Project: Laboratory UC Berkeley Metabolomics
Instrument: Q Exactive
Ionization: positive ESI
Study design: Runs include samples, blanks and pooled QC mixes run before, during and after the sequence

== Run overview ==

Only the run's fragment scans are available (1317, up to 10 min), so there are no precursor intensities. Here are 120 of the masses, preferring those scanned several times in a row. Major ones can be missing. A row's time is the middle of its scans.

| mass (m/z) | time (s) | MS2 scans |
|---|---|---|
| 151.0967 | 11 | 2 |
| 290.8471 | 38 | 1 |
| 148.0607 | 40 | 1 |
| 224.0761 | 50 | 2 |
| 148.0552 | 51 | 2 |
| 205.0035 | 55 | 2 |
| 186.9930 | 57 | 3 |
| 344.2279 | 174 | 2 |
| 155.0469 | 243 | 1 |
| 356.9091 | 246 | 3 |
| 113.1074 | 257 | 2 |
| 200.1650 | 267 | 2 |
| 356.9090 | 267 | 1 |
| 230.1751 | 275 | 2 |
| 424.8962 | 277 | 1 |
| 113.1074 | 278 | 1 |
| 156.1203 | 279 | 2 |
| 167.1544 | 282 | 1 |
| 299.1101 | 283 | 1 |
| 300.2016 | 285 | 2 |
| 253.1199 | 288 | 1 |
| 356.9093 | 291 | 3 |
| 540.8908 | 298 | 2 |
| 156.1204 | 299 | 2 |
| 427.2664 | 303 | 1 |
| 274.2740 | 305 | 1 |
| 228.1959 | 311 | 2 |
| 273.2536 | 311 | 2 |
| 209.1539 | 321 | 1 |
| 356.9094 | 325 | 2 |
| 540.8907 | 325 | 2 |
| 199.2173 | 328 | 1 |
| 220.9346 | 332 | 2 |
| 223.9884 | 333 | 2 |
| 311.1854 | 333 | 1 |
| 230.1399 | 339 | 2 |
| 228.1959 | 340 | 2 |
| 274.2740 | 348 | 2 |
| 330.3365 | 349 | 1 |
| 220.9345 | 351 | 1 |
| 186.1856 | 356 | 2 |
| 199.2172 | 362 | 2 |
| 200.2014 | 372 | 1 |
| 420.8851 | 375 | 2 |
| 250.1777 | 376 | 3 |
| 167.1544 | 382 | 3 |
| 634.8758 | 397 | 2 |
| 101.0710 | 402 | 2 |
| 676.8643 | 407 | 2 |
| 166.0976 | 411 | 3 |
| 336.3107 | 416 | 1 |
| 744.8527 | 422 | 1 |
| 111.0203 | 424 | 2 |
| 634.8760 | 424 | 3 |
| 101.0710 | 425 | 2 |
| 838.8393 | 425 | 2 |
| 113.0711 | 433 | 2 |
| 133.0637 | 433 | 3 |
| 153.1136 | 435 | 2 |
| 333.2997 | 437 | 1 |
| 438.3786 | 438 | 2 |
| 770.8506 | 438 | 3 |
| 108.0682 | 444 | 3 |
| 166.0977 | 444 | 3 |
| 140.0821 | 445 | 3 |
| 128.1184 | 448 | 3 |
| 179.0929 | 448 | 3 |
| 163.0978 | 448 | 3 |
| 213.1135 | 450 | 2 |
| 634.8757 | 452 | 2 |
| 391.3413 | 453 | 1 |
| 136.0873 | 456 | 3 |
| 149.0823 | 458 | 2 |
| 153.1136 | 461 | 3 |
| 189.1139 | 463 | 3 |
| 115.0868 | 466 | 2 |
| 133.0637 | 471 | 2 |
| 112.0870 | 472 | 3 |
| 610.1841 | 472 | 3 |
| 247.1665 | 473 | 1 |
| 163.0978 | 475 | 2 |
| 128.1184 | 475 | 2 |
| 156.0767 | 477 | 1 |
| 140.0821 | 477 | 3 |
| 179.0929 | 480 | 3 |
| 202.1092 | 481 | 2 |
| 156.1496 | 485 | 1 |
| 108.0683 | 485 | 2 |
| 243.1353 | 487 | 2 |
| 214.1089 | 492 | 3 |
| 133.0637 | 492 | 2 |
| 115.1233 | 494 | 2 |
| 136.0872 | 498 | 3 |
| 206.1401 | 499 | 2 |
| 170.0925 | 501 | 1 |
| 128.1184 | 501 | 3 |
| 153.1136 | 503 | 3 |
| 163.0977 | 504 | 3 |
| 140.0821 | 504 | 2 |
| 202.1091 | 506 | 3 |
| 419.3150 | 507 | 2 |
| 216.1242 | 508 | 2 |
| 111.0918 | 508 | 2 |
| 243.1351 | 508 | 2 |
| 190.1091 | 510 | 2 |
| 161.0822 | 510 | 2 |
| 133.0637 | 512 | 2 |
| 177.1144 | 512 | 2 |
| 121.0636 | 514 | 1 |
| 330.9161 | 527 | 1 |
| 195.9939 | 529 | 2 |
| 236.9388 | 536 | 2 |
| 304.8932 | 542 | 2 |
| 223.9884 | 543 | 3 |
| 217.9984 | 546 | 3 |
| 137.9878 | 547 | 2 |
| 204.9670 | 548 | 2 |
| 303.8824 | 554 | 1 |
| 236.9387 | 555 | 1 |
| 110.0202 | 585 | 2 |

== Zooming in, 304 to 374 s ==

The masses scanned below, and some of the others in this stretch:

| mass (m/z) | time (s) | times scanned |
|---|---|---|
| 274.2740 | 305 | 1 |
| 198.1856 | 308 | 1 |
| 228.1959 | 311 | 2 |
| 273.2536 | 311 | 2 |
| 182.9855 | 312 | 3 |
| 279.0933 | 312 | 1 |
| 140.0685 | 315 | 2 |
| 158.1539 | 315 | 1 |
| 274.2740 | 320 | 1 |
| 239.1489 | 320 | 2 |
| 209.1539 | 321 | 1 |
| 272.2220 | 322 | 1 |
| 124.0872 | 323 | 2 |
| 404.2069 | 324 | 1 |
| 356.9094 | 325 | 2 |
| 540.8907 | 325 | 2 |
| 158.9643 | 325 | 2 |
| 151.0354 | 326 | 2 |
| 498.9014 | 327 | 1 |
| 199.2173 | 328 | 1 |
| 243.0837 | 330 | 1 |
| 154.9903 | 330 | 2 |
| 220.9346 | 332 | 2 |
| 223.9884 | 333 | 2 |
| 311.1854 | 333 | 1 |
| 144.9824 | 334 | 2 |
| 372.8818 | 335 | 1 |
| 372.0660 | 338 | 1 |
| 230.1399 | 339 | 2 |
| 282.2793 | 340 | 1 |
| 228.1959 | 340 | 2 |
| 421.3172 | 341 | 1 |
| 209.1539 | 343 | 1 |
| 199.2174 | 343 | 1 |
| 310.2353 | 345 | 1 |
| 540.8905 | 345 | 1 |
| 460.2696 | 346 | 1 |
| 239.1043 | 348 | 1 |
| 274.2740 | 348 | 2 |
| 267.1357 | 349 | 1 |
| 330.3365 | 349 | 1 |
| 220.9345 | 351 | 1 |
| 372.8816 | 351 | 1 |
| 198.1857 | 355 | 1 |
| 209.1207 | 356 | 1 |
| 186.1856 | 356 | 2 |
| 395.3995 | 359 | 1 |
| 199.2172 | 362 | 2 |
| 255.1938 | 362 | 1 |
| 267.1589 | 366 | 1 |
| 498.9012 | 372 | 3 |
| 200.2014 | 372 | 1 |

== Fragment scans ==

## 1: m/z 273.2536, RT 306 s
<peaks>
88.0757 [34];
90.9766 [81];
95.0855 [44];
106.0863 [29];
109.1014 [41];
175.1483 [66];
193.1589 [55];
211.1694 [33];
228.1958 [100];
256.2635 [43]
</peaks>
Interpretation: Mass differences fit C2H7N to 228.1958. Small ions: 109.1014 C8H13+, 106.0863 C4H12NO2+, 95.0855 C7H11+, 88.0757 C4H10NO+. No confident formula. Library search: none.

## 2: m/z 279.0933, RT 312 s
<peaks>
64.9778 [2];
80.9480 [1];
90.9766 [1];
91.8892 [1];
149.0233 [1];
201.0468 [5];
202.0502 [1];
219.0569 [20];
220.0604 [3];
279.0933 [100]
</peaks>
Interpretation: Best ion formula, uncertain: C18H16OP+.

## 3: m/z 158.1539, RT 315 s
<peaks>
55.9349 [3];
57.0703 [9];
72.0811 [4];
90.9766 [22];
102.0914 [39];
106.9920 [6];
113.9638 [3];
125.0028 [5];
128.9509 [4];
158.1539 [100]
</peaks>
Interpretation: C9H20NO+; most likely C9H19NO as [M+H]+. No structure assigned. Estimated probability 0.88.
Candidates for C9H19NO [M+H]+, with the chance of each: 11% N-(2-methylpropyl)pentanamide, CCCCC(=O)NCC(C)C; 8% 3-methyl-N-(2-methylpropyl)butanamide, CC(C)CNC(=O)CC(C)C; 4% N,N-dibutylformamide, CCCCN(C=O)CCCC; 77% not listed
Fragment ions: 158.1539 C9H20NO+ (precursor); 102.0914 C5H12NO+ (loss of C4H8); 72.0811 C4H10N+ (loss of C5H10O); 57.0703 C4H9+

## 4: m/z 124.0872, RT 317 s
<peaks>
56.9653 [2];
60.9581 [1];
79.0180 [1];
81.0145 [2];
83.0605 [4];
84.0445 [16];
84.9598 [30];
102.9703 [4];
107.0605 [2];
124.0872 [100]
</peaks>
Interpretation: Best ion formula, uncertain: C6H10N3+. The call may need more than this one scan.

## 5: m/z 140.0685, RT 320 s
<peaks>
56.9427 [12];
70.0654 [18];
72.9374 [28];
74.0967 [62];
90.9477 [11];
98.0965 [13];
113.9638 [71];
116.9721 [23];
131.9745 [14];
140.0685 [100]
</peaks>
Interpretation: Small ions: 70.0654 C4H8N+. Often a marker: 70.0654 (proline immonium); isomers are possible. No confident formula. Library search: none.

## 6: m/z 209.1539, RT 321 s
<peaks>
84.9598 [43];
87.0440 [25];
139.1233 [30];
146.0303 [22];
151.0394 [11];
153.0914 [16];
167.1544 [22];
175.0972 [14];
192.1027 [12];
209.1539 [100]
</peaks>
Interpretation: The ion is C13H21O2+. This scan alone may not settle the call. Much of the strong signal is not assigned to this ion.

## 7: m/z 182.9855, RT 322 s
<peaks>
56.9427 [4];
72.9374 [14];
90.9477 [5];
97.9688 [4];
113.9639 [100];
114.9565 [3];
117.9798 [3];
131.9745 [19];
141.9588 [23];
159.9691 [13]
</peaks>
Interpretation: Likely inorganic or metal-containing ion. Estimated probability 0.80.

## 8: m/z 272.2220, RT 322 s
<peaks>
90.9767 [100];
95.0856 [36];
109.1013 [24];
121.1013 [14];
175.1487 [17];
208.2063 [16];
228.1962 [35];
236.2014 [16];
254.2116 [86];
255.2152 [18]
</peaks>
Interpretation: The ion is C15H30NO3+. Estimated probability 1.00.
Fragment ions: 254.2116 C15H28NO2+ (loss of H2O); 236.2014 C15H26NO+ (loss of 2 H2O); 228.1962 C13H26NO2+ (loss of C2H4O); 208.2063 C14H26N+ (loss of CH2O2 + H2O); 175.1487 C13H19+; 121.1013 C9H13+; 109.1013 C8H13+; 95.0856 C7H11+

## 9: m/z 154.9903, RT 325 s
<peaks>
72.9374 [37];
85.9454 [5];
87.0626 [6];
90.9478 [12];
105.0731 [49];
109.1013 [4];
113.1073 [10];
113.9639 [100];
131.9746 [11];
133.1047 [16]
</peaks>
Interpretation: Reads as iron adduct ion (FeC4H7N2O+). Estimated probability 0.95.

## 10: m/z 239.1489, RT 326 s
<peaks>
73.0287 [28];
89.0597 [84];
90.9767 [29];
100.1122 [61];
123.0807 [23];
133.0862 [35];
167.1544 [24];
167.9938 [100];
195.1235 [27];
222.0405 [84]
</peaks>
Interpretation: The ion is C10H23O6+. Much of the strong signal is not assigned to this ion.

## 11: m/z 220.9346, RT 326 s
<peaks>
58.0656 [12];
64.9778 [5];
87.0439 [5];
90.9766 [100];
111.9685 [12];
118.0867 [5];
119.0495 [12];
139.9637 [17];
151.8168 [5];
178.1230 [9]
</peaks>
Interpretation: Likely inorganic or metal-containing ion. Estimated probability 0.80.

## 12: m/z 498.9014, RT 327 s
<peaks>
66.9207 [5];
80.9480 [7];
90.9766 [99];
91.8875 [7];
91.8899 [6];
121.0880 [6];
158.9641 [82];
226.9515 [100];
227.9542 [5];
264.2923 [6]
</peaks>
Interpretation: Likely salt cluster ion. Estimated probability 0.96.

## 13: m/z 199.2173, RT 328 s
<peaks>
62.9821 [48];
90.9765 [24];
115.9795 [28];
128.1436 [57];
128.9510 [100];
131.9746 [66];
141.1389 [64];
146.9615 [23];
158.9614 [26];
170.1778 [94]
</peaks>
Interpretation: Small ions: 141.1389 C8H17N2+, 128.1436 C8H18N+. No confident formula. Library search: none.

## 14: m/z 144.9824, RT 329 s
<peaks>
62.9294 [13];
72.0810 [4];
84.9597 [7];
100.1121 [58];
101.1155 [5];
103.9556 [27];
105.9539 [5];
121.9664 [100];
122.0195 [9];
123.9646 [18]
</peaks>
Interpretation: Likely inorganic or metal-containing ion. Estimated probability 0.80.

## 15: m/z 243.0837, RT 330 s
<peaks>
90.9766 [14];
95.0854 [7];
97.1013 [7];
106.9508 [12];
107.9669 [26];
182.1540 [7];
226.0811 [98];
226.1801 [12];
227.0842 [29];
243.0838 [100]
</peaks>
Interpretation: Formula candidates: C15H15OS+ 0.72. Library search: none.

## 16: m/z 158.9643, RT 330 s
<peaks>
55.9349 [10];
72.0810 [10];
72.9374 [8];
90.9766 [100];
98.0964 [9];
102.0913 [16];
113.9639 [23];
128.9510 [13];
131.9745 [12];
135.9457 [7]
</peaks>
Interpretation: Likely salt cluster ion. This scan alone may not settle the call. Estimated probability 0.78.

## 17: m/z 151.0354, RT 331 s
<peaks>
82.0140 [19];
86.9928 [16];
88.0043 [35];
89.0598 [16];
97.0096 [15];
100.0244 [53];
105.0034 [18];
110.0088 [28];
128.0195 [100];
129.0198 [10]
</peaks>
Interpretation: Reads as magnesium adduct ion (MgC5H7N2O2+). This scan alone may not settle the call. Estimated probability 0.77.

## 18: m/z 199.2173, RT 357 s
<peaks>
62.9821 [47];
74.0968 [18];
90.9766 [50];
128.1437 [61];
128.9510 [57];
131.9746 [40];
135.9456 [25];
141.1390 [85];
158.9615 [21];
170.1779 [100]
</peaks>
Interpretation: Small ions: 141.1390 C8H17N2+, 128.1437 C8H18N+, 74.0968 C4H12N+. No confident formula. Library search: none.

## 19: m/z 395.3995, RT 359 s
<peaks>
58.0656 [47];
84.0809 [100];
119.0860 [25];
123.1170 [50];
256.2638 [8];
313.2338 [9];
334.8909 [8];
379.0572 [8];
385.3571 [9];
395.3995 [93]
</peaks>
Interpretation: Tentatively N-(2,2,6,6-tetramethylpiperidin-4-yl)hexadecanamide, CCCCCCCCCCCCCCCC(=O)NC1CC(C)(C)NC(C)(C)C1 or a related isomer (C25H50N2O, [M+H]+). Estimated probability 0.66. Class: Fatty Acyls. This scan alone may not settle the call.
Fragment ions: 395.3995 C25H51N2O+ (precursor); 256.2638 C16H34NO+; 123.1170 C9H15+; 119.0860 C9H11+; 84.0809 C5H10N+; 58.0656 C3H8N+

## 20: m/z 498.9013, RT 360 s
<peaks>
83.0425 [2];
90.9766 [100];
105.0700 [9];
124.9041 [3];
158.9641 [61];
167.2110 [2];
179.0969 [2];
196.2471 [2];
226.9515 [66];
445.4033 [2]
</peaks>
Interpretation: Likely salt cluster ion. Estimated probability 0.96.

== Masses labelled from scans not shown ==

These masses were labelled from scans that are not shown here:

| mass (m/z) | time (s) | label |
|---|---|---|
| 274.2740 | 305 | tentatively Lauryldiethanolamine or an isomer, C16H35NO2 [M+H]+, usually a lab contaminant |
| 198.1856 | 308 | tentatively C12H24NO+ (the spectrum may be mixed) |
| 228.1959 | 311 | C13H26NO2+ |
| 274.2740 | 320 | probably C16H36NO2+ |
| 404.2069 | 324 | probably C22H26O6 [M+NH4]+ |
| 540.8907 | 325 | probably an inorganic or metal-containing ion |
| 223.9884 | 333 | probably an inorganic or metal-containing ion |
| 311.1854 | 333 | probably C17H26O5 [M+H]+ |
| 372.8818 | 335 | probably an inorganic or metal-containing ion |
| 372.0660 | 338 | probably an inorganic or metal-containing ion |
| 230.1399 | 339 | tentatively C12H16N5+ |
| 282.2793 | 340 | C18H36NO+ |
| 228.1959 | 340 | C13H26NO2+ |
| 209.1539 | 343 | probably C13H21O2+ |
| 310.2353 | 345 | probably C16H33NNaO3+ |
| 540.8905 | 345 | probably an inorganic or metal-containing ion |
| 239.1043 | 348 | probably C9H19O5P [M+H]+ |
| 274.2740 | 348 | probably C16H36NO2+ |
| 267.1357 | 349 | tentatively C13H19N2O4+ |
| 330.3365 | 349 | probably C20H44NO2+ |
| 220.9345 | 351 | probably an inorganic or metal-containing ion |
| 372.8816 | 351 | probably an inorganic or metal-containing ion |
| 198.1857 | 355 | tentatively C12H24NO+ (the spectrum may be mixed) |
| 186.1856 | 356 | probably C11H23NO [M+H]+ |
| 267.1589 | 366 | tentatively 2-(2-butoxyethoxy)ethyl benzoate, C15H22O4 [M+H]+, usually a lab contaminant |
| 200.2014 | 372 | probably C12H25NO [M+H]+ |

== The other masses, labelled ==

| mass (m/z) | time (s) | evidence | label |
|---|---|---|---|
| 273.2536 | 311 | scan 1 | not assigned |
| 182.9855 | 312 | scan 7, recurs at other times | probably an inorganic or metal-containing ion (perhaps background, or a peak's tail) |
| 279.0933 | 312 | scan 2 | tentatively C18H16OP+ |
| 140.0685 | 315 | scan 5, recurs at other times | not assigned (perhaps background, or a peak's tail) |
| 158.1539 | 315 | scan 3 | probably C9H19NO [M+H]+ |
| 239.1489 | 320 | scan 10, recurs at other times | probably C10H23O6+ (the spectrum may be mixed) (perhaps background, or a peak's tail) |
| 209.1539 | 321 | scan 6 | probably C13H21O2+ (the spectrum may be mixed) |
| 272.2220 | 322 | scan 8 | C15H30NO3+ |
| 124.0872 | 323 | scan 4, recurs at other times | tentatively C6H10N3+ (perhaps background, or a peak's tail) |
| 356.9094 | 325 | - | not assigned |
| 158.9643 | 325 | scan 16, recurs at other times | probably a salt cluster ion (perhaps background, or a peak's tail) |
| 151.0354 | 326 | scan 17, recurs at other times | probably a magnesium adduct ion (perhaps background, or a peak's tail) |
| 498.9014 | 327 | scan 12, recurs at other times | probably a salt cluster ion (perhaps background, or a peak's tail) |
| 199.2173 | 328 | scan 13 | not assigned |
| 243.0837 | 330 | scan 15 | not assigned |
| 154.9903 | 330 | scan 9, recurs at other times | probably an iron adduct ion (perhaps background, or a peak's tail) |
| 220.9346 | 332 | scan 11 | probably an inorganic or metal-containing ion |
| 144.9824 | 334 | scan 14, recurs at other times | probably an inorganic or metal-containing ion (perhaps background, or a peak's tail) |
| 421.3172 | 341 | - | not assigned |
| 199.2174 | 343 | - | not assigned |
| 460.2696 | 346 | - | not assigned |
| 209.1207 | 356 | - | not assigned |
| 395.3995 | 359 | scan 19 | tentatively N-(2,2,6,6-tetramethylpiperidin-4-yl)hexadecanamide or an isomer, C25H50N2O [M+H]+, usually a lab contaminant |
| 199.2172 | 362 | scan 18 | not assigned |
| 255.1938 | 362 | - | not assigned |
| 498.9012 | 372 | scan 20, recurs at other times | probably a salt cluster ion (perhaps background, or a peak's tail) |